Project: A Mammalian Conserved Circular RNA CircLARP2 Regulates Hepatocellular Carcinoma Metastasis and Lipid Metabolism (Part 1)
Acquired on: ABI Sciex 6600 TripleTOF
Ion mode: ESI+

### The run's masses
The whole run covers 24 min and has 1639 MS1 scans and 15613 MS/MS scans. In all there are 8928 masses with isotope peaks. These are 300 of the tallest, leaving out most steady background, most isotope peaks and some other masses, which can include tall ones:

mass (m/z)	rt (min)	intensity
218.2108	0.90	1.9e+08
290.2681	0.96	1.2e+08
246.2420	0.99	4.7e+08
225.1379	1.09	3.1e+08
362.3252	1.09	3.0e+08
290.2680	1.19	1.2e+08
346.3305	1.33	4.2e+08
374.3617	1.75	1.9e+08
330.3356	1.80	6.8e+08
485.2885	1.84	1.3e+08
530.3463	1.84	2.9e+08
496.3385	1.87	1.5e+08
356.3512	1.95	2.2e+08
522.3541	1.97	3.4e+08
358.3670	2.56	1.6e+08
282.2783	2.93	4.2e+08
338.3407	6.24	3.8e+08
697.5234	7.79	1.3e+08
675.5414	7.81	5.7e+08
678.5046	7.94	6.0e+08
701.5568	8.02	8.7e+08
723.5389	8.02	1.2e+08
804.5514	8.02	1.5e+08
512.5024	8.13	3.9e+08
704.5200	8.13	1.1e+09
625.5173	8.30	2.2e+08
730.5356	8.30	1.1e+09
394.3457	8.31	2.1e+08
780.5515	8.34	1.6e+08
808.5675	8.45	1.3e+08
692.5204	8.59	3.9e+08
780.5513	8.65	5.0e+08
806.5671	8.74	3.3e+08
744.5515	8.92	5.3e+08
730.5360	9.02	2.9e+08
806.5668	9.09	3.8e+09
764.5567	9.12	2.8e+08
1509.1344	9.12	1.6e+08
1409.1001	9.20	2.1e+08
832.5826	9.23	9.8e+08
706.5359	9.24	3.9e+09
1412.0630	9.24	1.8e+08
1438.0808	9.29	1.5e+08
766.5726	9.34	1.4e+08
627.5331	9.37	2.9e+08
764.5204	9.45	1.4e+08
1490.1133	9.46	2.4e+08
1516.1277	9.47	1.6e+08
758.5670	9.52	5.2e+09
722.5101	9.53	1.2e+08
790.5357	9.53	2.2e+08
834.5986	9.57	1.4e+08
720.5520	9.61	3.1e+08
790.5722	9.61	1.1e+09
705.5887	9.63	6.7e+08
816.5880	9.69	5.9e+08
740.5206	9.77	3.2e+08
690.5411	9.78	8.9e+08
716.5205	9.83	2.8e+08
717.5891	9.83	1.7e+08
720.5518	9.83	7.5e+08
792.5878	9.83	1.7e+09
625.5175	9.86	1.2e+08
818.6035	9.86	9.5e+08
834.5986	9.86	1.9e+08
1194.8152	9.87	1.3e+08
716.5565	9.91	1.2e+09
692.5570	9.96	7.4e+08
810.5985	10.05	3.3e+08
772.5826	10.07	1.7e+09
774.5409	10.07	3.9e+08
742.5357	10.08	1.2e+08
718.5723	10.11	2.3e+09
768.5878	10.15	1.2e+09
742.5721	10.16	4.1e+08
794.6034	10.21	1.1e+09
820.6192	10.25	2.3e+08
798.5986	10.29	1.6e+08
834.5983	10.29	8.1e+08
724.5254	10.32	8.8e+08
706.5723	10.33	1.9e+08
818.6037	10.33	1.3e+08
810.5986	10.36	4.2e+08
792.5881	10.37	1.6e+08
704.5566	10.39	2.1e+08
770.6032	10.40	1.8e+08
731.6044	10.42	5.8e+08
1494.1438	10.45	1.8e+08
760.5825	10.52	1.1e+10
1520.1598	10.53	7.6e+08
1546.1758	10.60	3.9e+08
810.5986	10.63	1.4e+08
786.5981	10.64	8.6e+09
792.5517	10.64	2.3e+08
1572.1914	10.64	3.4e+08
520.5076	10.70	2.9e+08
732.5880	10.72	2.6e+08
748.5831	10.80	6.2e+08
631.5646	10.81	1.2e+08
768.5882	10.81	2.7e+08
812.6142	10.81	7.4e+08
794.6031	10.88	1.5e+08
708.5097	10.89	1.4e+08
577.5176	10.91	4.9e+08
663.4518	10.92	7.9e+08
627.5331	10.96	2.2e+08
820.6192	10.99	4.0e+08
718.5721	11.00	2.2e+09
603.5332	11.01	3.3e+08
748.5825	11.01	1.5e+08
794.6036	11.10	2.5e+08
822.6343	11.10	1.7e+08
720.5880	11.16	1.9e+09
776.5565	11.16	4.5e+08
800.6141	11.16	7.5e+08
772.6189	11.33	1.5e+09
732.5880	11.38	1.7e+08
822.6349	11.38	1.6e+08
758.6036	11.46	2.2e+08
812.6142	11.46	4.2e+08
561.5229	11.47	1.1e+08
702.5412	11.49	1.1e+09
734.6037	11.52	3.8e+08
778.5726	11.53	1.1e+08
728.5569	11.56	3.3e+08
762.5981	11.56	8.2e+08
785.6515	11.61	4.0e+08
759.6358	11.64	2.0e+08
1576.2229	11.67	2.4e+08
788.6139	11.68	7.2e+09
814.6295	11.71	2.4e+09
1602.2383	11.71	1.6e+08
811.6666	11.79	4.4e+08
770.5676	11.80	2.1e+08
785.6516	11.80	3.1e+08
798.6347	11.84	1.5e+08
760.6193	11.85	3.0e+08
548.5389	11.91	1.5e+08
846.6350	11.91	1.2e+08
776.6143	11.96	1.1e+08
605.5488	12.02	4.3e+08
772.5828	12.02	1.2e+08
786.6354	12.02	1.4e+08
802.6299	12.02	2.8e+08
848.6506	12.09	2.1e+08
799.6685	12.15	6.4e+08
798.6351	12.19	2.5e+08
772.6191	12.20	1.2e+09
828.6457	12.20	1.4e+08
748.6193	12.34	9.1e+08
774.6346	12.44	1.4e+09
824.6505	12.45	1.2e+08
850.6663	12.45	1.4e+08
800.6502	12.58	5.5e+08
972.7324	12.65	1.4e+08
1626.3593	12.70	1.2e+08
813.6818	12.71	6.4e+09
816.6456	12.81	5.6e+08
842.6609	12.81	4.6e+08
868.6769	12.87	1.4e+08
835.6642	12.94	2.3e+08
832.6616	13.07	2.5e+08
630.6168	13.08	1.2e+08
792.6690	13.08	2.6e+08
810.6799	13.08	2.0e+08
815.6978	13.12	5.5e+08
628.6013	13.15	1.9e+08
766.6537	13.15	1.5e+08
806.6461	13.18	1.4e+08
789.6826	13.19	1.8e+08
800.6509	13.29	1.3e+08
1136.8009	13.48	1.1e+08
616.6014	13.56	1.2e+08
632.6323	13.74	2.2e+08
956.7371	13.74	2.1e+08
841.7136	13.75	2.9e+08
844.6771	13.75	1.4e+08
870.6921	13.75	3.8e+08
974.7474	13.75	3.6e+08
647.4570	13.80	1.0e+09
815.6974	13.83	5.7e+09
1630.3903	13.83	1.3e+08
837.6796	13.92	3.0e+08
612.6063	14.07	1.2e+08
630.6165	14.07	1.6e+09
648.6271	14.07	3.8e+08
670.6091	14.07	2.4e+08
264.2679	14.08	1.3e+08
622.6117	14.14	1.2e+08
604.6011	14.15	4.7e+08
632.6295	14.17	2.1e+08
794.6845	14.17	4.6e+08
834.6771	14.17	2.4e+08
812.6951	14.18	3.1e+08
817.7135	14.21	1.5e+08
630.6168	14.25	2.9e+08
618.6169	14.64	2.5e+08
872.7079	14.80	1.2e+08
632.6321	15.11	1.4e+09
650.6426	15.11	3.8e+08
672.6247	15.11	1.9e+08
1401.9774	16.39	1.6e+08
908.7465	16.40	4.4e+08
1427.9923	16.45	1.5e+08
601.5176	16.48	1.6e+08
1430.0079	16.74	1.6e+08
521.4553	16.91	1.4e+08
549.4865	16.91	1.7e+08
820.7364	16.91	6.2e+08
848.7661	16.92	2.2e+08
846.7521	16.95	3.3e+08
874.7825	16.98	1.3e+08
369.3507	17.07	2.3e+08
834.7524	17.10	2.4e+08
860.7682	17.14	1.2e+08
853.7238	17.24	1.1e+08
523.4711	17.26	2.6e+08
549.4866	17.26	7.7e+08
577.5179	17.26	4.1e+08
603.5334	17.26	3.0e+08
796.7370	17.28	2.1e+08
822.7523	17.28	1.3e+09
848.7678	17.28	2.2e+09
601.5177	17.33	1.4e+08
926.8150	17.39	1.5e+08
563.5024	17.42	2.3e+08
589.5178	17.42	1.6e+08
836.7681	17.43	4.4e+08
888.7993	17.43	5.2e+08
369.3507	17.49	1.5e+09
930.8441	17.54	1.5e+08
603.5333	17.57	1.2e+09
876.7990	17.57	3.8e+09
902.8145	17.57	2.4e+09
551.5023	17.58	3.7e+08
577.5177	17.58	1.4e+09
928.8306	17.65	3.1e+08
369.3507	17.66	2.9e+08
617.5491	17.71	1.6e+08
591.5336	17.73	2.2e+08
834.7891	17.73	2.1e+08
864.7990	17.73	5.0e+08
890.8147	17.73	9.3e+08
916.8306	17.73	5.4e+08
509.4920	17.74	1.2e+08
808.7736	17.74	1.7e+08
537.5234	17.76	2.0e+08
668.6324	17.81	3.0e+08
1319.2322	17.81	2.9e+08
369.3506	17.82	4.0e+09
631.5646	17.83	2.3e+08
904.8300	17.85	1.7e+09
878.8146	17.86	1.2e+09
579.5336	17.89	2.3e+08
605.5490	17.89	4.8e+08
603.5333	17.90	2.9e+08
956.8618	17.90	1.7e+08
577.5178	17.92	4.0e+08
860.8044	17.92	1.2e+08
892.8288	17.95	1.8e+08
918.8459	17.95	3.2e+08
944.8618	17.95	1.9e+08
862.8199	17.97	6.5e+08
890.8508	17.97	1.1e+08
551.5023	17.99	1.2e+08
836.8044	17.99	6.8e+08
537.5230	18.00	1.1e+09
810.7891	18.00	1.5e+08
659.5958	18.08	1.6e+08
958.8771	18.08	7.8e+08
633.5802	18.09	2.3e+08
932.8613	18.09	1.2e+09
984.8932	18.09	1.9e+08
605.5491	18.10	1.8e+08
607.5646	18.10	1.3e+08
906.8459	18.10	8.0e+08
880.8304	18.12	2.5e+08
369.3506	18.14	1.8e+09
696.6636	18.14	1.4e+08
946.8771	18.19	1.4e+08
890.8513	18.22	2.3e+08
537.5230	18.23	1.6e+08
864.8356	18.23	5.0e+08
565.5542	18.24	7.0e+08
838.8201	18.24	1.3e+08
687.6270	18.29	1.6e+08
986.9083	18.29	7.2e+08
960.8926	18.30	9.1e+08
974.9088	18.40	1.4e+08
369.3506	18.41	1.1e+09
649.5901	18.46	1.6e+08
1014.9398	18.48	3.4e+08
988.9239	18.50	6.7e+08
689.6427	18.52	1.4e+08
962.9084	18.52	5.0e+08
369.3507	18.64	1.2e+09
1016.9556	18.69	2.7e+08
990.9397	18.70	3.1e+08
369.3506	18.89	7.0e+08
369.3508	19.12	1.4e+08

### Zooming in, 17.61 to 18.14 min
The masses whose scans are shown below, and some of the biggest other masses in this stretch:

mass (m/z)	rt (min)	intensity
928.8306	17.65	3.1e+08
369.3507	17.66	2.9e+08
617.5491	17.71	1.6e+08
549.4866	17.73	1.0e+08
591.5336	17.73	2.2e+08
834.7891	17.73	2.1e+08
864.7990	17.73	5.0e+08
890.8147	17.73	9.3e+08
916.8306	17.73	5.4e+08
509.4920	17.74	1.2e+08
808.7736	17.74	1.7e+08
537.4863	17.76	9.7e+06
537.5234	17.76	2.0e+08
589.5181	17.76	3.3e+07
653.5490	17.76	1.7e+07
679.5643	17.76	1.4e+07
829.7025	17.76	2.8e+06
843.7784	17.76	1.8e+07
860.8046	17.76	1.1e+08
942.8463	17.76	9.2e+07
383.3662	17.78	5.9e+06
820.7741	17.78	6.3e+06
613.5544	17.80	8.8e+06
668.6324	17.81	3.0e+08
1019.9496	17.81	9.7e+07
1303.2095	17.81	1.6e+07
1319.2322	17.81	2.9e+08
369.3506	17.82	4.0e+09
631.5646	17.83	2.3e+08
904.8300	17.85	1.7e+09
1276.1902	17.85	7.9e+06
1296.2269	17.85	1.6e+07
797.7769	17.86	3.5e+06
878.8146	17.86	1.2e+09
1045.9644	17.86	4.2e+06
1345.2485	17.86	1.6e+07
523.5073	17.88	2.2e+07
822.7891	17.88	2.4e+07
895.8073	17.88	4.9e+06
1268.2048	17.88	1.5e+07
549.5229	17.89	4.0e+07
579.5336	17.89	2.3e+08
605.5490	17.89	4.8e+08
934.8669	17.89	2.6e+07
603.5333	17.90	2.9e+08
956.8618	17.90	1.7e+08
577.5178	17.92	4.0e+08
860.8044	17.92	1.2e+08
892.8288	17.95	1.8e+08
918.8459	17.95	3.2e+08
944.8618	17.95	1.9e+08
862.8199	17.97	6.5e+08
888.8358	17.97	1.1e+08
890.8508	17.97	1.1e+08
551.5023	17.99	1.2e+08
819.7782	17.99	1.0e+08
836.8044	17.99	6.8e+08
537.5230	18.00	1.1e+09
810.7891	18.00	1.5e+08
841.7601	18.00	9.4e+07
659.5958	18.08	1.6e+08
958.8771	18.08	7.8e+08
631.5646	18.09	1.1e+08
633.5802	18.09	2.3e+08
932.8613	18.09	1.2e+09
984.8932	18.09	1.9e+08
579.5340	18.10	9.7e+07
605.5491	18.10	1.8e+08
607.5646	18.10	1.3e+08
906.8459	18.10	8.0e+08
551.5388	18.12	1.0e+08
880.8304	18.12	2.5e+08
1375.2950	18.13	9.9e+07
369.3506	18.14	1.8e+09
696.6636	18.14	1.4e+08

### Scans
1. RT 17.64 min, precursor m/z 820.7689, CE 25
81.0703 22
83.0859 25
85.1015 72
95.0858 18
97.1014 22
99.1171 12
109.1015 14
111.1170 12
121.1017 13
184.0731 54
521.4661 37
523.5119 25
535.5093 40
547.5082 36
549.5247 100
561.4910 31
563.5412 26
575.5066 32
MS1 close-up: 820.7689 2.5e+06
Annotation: Low-mass fragments fit 121.1017 C9H13+, 111.1170 C8H15+, 109.1015 C8H13+, 99.1171 C7H15+, 97.1014 C7H13+, 95.0858 C7H11+, 85.1015 C6H13+, 83.0859 C6H11+, 81.0703 C6H9+.

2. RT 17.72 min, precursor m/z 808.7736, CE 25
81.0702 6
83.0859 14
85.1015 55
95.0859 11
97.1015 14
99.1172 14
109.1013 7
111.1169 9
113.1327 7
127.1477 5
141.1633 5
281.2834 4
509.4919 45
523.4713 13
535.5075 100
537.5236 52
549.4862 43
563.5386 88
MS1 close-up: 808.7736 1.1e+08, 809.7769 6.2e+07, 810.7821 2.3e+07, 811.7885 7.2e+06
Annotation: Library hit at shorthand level: TG O-48:1 | C51H98O5 | [M+NH4]+. Sum composition; the individual chains are not resolved. (ether triacylglycerol).
Peak formulas, by exact mass:
  81.0702: C6H9+
  83.0859: C6H11+
  85.1015: C6H13+
  95.0859: C7H11+
  97.1015: C7H13+
  99.1172: C7H15+
  109.1013: C8H13+
  111.1169: C8H15+
  113.1327: C8H17+
  127.1477: C9H19+
  141.1633: C10H21+
  281.2834: C19H37O+
  509.4919: C33H65O3+
  523.4713: C33H63O4+
  535.5075: C35H67O3+
  537.5236: C35H69O3+
  563.5386: C37H71O3+

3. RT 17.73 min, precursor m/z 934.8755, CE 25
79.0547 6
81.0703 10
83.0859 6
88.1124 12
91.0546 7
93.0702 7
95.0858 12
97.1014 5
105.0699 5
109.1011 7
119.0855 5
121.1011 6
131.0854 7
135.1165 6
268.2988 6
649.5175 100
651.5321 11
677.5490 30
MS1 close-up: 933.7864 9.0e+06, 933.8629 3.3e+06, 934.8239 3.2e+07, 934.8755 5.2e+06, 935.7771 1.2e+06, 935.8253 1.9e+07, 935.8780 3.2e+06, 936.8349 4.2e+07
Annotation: Low-mass fragments fit 135.1165 C10H15+, 131.0854 C10H11+, 121.1011 C9H13+, 119.0855 C9H11+, 109.1011 C8H13+, 105.0699 C8H9+, 97.1014 C7H13+, 95.0858 C7H11+, 93.0702 C7H9+, 91.0546 C7H7+, 88.1124 C5H14N+, 83.0859 C6H11+, 81.0703 C6H9+, 79.0547 C6H7+. The spectrum may be mixed.

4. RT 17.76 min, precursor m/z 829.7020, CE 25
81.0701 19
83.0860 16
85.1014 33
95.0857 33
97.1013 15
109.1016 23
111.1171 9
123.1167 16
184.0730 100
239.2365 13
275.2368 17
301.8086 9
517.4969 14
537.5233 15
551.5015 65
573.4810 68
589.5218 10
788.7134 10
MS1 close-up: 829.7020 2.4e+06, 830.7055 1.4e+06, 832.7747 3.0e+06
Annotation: Elutes with scan 2, and the two masses fit one molecule, C51H98O5, as [M+NH4]+ there and [M+K]+ here. Without that clue: Low-mass fragments fit 123.1167 C9H15+, 111.1171 C8H15+, 109.1016 C8H13+, 97.1013 C7H13+, 95.0857 C7H11+, 85.1014 C6H13+, 83.0860 C6H11+, 81.0701 C6H9+.

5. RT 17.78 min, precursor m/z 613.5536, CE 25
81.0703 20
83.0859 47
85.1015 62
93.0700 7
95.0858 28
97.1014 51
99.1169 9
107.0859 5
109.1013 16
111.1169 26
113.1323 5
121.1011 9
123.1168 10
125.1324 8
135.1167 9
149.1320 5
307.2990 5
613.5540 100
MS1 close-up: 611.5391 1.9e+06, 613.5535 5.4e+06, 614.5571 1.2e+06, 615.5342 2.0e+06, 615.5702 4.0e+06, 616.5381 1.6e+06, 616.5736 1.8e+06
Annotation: Ion formula probably C41H73O3+.
Peak formulas, by exact mass:
  81.0703: C6H9+
  83.0859: C6H11+
  85.1015: C6H13+
  93.0700: C7H9+
  95.0858: C7H11+
  97.1014: C7H13+
  99.1169: C7H15+
  107.0859: C8H11+
  109.1013: C8H13+
  111.1169: C8H15+
  113.1323: C8H17+
  121.1011: C9H13+
  123.1168: C9H15+
  125.1324: C9H17+
  135.1167: C10H15+
  149.1320: C11H17+
  307.2990: C21H39O+
  613.5540: C41H73O3+ (precursor)

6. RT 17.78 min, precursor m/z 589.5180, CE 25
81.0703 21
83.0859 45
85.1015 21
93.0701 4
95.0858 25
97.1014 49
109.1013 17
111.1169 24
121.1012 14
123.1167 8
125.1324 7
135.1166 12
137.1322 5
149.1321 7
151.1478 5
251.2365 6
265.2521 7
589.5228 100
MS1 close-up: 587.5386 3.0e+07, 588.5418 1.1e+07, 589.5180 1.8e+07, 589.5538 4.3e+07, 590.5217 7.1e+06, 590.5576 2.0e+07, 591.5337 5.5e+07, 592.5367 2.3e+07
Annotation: Likely formula C38H70O5 ([M+H-H2O]+, ion C38H69O4+). Likely class: Glycerolipids. The spectrum may be mixed.
Peak formulas, by exact mass:
  81.0703: C6H9+
  83.0859: C6H11+
  85.1015: C6H13+
  93.0701: C7H9+
  95.0858: C7H11+
  97.1014: C7H13+
  109.1013: C8H13+
  111.1169: C8H15+
  121.1012: C9H13+
  123.1167: C9H15+
  125.1324: C9H17+
  135.1166: C10H15+
  137.1322: C10H17+
  149.1321: C11H17+
  151.1478: C11H19+
  251.2365: C17H31O+
  265.2521: C18H33O+
  589.5228: C38H69O4+ (precursor)

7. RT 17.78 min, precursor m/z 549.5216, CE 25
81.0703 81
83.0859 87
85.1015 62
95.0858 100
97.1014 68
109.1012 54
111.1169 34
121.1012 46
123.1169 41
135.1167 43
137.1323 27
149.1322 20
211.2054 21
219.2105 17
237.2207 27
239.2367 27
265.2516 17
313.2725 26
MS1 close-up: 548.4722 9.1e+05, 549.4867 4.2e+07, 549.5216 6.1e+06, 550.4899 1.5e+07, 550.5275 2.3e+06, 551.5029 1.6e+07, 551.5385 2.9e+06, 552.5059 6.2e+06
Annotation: Tentative formulas, best first: C36H69O3+, score 0.57. Assuming C36H69O3+: assigned ions: 239.2367 C16H31O+, 237.2207 C16H29O+, 219.2105 C16H27+, 211.2054 C14H27O+, 149.1322 C11H17+, 137.1323 C10H17+, 135.1167 C10H15+, 123.1169 C9H15+, 121.1012 C9H13+, 111.1169 C8H15+, 109.1012 C8H13+, 97.1014 C7H13+, 95.0858 C7H11+, 85.1015 C6H13+, 83.0859 C6H11+, 81.0703 C6H9+. The spectrum may be mixed.

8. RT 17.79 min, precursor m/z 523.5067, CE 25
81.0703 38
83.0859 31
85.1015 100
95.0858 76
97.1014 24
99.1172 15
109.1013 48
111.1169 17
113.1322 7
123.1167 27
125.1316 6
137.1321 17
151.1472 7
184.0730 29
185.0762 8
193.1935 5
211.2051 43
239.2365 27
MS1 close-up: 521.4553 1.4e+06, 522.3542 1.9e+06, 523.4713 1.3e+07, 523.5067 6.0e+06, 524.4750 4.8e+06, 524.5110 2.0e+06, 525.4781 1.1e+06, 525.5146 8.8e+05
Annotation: Ion formula probably C34H67O3+. The spectrum may be mixed.
Peak formulas, by exact mass:
  81.0703: C6H9+
  83.0859: C6H11+
  85.1015: C6H13+
  95.0858: C7H11+
  97.1014: C7H13+
  99.1172: C7H15+
  109.1013: C8H13+
  111.1169: C8H15+
  113.1322: C8H17+
  123.1167: C9H15+
  125.1316: C9H17+
  137.1321: C10H17+
  151.1472: C11H19+
  211.2051: C14H27O+
  239.2365: C16H31O+

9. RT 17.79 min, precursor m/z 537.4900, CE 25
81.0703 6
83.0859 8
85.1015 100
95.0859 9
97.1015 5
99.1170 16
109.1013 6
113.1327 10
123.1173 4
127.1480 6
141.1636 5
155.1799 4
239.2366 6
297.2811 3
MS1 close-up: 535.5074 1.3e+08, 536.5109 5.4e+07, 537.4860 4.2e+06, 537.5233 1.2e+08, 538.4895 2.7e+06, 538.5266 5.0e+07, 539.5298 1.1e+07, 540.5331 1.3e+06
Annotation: Low-mass fragments fit 127.1480 C9H19+, 113.1327 C8H17+, 109.1013 C8H13+, 99.1170 C7H15+, 95.0859 C7H11+, 85.1015 C6H13+, 83.0859 C6H11+, 81.0703 C6H9+. The spectrum may be mixed.

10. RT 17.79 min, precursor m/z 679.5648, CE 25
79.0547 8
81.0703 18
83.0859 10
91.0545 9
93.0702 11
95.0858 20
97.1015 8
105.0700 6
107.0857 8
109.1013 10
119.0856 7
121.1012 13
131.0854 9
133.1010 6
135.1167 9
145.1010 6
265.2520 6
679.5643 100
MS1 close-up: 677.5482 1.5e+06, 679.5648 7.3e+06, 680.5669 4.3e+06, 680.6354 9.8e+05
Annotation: Likely formula C45H76O5 ([M+H-H2O]+, ion C45H75O4+).
Peak formulas, by exact mass:
  79.0547: C6H7+
  81.0703: C6H9+
  83.0859: C6H11+
  91.0545: C7H7+
  93.0702: C7H9+
  95.0858: C7H11+
  97.1015: C7H13+
  105.0700: C8H9+
  107.0857: C8H11+
  109.1013: C8H13+
  119.0856: C9H11+
  121.1012: C9H13+
  131.0854: C10H11+
  133.1010: C10H13+
  135.1167: C10H15+
  145.1010: C11H13+
  265.2520: C18H33O+
  679.5643: C45H75O4+ (precursor)

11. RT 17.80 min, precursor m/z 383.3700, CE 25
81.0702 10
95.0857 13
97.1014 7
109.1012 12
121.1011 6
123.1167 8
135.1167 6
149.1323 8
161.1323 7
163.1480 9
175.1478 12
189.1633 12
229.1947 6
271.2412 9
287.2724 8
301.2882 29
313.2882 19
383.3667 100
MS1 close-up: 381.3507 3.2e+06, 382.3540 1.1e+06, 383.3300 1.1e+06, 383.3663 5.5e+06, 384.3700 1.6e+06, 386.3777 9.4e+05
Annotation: Low-mass fragments fit 163.1480 C12H19+, 161.1323 C12H17+, 149.1323 C11H17+, 135.1167 C10H15+, 123.1167 C9H15+, 121.1011 C9H13+, 109.1012 C8H13+, 97.1014 C7H13+, 95.0857 C7H11+, 81.0702 C6H9+.

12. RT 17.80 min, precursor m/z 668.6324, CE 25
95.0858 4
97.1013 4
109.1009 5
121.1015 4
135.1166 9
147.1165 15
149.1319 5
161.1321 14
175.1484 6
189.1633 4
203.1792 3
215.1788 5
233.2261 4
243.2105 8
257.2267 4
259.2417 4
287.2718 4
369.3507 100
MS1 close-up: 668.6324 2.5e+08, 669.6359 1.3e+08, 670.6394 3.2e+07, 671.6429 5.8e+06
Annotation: Level 3: CE 18:1 | C45H78O2 | [M+NH4]+.
Peak formulas, by exact mass:
  95.0858: C7H11+
  109.1009: C8H13+
  135.1166: C10H15+
  147.1165: C11H15+
  149.1319: C11H17+
  161.1321: C12H17+
  175.1484: C13H19+
  189.1633: C14H21+
  215.1788: C16H23+
  233.2261: C17H29+
  243.2105: C18H27+
  259.2417: C19H31+
  369.3507: C27H45+

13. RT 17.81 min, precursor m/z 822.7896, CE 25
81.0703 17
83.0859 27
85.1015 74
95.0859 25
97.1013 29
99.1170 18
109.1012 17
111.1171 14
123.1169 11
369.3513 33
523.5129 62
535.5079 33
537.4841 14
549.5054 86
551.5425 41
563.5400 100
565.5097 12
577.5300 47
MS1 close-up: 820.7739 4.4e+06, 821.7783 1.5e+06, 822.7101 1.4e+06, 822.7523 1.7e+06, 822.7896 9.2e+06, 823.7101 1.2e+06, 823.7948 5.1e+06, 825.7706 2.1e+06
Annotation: Ion formula probably C52H104NO5+.
Peak formulas, by exact mass:
  81.0703: C6H9+
  83.0859: C6H11+
  85.1015: C6H13+
  95.0859: C7H11+
  97.1013: C7H13+
  99.1170: C7H15+
  109.1012: C8H13+
  111.1171: C8H15+
  123.1169: C9H15+
  369.3513: C27H45+
  535.5079: C35H67O3+
  563.5400: C37H71O3+

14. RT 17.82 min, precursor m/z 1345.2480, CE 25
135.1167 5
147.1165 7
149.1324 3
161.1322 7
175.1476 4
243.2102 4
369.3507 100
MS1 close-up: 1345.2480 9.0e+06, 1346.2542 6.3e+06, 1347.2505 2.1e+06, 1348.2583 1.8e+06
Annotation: Low-mass fragments fit 161.1322 C12H17+, 147.1165 C11H15+, 135.1167 C10H15+.

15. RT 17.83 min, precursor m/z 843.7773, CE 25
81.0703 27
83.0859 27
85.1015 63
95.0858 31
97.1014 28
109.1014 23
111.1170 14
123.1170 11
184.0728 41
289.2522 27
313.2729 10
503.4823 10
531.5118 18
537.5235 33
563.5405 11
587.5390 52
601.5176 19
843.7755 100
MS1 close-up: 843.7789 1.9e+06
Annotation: Low-mass fragments fit 123.1170 C9H15+, 111.1170 C8H15+, 109.1014 C8H13+, 97.1014 C7H13+, 95.0858 C7H11+, 85.1015 C6H13+, 83.0859 C6H11+, 81.0703 C6H9+.

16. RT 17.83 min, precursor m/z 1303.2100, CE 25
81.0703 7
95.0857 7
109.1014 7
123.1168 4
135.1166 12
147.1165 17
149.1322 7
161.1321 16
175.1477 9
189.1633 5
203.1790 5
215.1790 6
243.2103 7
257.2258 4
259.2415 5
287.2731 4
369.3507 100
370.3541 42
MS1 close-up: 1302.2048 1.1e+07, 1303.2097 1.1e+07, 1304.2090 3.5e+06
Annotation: Low-mass fragments fit 161.1321 C12H17+, 149.1322 C11H17+, 147.1165 C11H15+, 135.1166 C10H15+, 109.1014 C8H13+, 95.0857 C7H11+, 81.0703 C6H9+.

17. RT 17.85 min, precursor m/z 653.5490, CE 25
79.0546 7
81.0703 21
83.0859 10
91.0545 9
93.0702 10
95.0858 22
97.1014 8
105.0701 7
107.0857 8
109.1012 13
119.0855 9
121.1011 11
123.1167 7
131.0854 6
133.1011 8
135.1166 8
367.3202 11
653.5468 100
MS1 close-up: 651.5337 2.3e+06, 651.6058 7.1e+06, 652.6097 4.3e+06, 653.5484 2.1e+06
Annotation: Ion formula probably C41H74NaO4+. This ion alone may not settle the call.
Peak formulas, by exact mass:
  79.0546: C6H7+
  81.0703: C6H9+
  83.0859: C6H11+
  91.0545: C7H7+
  93.0702: C7H9+
  95.0858: C7H11+
  97.1014: C7H13+
  105.0701: C8H9+
  107.0857: C8H11+
  109.1012: C8H13+
  119.0855: C9H11+
  121.1011: C9H13+
  123.1167: C9H15+
  131.0854: C10H11+
  133.1011: C10H13+
  135.1166: C10H15+
  367.3202: C23H43O3+
  653.5468: C41H74NaO4+ (precursor)

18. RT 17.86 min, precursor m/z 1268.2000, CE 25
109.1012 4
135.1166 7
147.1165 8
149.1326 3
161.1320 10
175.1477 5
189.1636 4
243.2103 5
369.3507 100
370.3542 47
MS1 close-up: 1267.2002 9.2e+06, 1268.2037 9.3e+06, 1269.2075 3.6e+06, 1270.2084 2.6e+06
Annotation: Low-mass fragments fit 147.1165 C11H15+, 135.1166 C10H15+.

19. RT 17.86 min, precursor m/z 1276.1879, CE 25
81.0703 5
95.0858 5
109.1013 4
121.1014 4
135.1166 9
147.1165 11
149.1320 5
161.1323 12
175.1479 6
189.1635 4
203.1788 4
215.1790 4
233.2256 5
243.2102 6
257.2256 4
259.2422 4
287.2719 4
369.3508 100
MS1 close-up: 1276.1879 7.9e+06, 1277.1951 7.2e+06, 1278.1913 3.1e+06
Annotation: Low-mass fragments fit 161.1323 C12H17+, 149.1320 C11H17+, 147.1165 C11H15+, 135.1166 C10H15+.

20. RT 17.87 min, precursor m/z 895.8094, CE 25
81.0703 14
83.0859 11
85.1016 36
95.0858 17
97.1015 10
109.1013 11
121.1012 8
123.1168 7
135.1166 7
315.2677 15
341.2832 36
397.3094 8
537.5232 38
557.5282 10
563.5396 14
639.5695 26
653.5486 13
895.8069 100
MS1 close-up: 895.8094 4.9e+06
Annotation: Ion formula probably C59H107O5+.
Peak formulas, by exact mass:
  81.0703: C6H9+
  83.0859: C6H11+
  85.1016: C6H13+
  95.0858: C7H11+
  97.1015: C7H13+
  109.1013: C8H13+
  121.1012: C9H13+
  123.1168: C9H15+
  135.1166: C10H15+
  315.2677: C22H35O+
  341.2832: C24H37O+
  397.3094: C27H41O2+
  537.5232: C35H69O3+
  557.5282: C38H69O2+
  563.5396: C37H71O3+
  639.5695: C43H75O3+
  653.5486: C43H73O4+
  895.8069: C59H107O5+ (precursor)

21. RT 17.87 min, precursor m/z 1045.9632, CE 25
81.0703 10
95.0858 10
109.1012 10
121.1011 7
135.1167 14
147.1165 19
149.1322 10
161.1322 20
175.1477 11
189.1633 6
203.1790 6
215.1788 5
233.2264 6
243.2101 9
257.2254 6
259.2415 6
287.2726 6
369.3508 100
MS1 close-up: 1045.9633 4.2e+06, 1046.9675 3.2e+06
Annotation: Low-mass fragments fit 161.1322 C12H17+, 149.1322 C11H17+, 147.1165 C11H15+, 135.1167 C10H15+, 121.1011 C9H13+, 109.1012 C8H13+, 95.0858 C7H11+, 81.0703 C6H9+.

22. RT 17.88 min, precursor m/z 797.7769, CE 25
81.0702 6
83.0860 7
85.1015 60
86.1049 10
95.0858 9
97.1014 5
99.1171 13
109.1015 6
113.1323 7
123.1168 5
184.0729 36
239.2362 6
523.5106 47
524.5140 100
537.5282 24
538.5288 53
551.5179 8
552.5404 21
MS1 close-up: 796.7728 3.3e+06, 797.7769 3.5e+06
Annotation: Low-mass fragments fit 123.1168 C9H15+, 113.1323 C8H17+, 109.1015 C8H13+, 99.1171 C7H15+, 97.1014 C7H13+, 95.0858 C7H11+, 85.1015 C6H13+, 83.0860 C6H11+, 81.0702 C6H9+.

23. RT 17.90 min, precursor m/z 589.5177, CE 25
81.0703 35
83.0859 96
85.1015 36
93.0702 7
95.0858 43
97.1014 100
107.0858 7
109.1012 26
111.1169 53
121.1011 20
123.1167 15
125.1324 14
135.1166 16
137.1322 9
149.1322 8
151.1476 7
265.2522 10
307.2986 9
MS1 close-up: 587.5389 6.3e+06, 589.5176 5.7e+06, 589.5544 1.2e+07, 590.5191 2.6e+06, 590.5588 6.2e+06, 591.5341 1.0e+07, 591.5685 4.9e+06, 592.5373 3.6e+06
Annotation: Ion formula probably C38H69O4+. The spectrum may be mixed.
Peak formulas, by exact mass:
  81.0703: C6H9+
  83.0859: C6H11+
  85.1015: C6H13+
  93.0702: C7H9+
  95.0858: C7H11+
  97.1014: C7H13+
  107.0858: C8H11+
  109.1012: C8H13+
  111.1169: C8H15+
  121.1011: C9H13+
  123.1167: C9H15+
  125.1324: C9H17+
  135.1166: C10H15+
  137.1322: C10H17+
  149.1322: C11H17+
  151.1476: C11H19+
  265.2522: C18H33O+

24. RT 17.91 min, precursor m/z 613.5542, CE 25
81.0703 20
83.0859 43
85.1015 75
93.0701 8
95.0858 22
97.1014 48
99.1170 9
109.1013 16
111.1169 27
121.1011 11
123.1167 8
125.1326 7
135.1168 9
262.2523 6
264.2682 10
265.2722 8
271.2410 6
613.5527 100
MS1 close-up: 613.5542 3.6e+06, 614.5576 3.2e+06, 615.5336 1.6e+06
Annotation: Ion formula probably C41H73O3+.
Peak formulas, by exact mass:
  81.0703: C6H9+
  83.0859: C6H11+
  85.1015: C6H13+
  93.0701: C7H9+
  95.0858: C7H11+
  97.1014: C7H13+
  99.1170: C7H15+
  109.1013: C8H13+
  111.1169: C8H15+
  121.1011: C9H13+
  123.1167: C9H15+
  125.1326: C9H17+
  135.1168: C10H15+
  613.5527: C41H73O3+ (precursor)

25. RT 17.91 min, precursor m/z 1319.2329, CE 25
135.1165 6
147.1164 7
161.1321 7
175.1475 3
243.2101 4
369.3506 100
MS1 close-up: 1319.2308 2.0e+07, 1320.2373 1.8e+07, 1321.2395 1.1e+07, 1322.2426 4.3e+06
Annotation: Elutes with scan 12, and together they fit one molecule, C45H78O2, as [M+NH4]+ there and [2M+NH4]+ here. Likely the lipid CE 18:1 (C45H78O2, [2M+NH4]+). This ion alone may not settle the call.
Peak formulas, by exact mass:
  135.1165: C10H15+
  147.1164: C11H15+
  161.1321: C12H17+
  243.2101: C18H27+
  369.3506: C27H45+

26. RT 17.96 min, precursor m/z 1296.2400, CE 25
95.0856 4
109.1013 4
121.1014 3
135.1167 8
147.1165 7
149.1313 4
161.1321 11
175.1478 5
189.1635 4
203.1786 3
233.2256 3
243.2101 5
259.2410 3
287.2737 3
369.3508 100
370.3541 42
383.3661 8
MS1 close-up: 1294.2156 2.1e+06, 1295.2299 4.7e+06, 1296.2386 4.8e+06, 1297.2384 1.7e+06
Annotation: Low-mass fragments fit 161.1321 C12H17+, 147.1165 C11H15+, 135.1167 C10H15+.

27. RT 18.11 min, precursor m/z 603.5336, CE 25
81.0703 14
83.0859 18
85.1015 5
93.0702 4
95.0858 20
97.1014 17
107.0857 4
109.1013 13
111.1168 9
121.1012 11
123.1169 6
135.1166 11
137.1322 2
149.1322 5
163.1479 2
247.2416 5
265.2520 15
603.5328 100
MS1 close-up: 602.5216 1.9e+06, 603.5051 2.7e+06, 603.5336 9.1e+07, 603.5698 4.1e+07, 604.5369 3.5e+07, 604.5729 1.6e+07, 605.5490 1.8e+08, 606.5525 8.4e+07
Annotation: Composition C39H71O4+; not identified further. Likely class: Glycerolipids.
Peak formulas, by exact mass:
  81.0703: C6H9+
  83.0859: C6H11+
  85.1015: C6H13+
  93.0702: C7H9+
  95.0858: C7H11+
  97.1014: C7H13+
  107.0857: C8H11+
  109.1013: C8H13+
  111.1168: C8H15+
  121.1012: C9H13+
  123.1169: C9H15+
  135.1166: C10H15+
  137.1322: C10H17+
  149.1322: C11H17+
  163.1479: C12H19+
  247.2416: C18H31+
  265.2520: C18H33O+
  603.5328: C39H71O4+ (precursor)

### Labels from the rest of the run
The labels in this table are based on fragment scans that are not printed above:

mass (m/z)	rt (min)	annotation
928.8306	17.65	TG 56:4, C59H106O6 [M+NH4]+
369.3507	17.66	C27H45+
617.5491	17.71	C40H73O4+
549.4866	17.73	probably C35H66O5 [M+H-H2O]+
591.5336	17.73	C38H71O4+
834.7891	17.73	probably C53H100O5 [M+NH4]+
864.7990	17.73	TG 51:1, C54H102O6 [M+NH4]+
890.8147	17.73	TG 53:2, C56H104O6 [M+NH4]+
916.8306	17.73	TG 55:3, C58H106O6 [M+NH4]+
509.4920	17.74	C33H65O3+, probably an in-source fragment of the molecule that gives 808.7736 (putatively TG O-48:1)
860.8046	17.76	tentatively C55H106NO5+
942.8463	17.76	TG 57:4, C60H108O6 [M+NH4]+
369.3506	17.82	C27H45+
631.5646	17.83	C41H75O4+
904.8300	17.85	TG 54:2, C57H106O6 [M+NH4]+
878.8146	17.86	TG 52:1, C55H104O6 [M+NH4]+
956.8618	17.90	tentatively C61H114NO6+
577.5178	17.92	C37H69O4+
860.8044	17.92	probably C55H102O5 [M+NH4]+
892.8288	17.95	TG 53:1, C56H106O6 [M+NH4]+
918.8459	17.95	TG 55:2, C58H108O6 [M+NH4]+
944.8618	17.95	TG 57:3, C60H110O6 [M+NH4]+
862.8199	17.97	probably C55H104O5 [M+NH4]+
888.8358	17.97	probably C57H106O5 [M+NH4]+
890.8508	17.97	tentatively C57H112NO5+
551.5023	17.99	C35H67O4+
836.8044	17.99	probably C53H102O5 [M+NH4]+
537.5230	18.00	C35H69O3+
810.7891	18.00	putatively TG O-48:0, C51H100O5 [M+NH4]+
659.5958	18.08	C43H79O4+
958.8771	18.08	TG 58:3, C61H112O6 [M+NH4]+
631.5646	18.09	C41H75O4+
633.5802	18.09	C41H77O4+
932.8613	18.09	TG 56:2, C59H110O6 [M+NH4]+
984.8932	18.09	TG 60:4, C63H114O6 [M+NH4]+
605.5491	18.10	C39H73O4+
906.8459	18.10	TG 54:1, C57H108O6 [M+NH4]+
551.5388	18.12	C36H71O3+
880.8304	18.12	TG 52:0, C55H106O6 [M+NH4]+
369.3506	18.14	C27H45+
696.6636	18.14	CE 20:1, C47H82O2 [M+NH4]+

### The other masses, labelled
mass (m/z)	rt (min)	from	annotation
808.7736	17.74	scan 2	putatively TG O-48:1, C51H98O5 [M+NH4]+
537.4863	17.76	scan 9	unassigned
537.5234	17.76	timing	probably an in-source fragment of the molecule that gives 808.7736 (putatively TG O-48:1)
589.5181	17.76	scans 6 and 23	probably C38H70O5 [M+H-H2O]+ (the spectrum may be mixed)
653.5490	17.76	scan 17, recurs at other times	tentatively C41H74NaO4+ (perhaps background, or a peak's tail)
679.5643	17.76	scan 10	probably C45H76O5 [M+H-H2O]+
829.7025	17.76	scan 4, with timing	probably [M+K]+ of the molecule that gives 808.7736 (putatively TG O-48:1)
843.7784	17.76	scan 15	unassigned
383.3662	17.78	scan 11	unassigned
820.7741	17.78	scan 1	unassigned
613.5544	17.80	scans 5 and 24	tentatively C41H73O3+
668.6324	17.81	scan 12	CE 18:1, C45H78O2 [M+NH4]+
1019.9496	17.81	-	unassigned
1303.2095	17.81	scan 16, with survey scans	probably an isotope peak of 1302.2046
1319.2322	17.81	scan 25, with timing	probably [2M+NH4]+ of the molecule that gives 668.6324 (CE 18:1)
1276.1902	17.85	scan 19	unassigned
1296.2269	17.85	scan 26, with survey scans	probably an isotope peak of 1293.2163
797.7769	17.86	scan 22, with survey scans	probably an isotope peak of 796.7732
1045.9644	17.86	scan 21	unassigned
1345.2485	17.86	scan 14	unassigned
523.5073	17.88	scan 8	tentatively C34H67O3+ (the spectrum may be mixed)
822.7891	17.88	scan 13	tentatively C52H104NO5+
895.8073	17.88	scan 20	tentatively C59H107O5+
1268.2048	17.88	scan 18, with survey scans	probably an isotope peak of 1267.2001
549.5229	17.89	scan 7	unassigned
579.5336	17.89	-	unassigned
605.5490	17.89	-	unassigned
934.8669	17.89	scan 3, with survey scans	probably an isotope peak of 930.8459
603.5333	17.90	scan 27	C39H71O4+
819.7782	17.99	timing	probably [M+H]+ of the molecule that gives 836.8044 (C53H102O5)
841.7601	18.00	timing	probably [M+Na]+ of the molecule that gives 836.8044 (C53H102O5)
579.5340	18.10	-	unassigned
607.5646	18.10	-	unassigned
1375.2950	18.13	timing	probably [2M+NH4]+ of the molecule that gives 696.6636 (CE 20:1)

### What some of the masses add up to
- At 17.74 min, 4 masses probably come from one molecule, putatively TG O-48:1 (C51H98O5): 808.7736 [M+NH4]+, 829.7025 [M+K]+, 509.4920 fragment and 537.5234 fragment.
- At 17.81 min, 2 masses probably come from one molecule, CE 18:1 (C45H78O2): 668.6324 [M+NH4]+ and 1319.2322 [2M+NH4]+.
- At 17.99 min, 3 masses probably come from one molecule, C53H102O5: 836.8044 [M+NH4]+, 819.7782 [M+H]+ and 841.7601 [M+Na]+.
- At 18.14 min, 2 masses probably come from one molecule, CE 20:1 (C47H82O2): 696.6636 [M+NH4]+ and 1375.2950 [2M+NH4]+.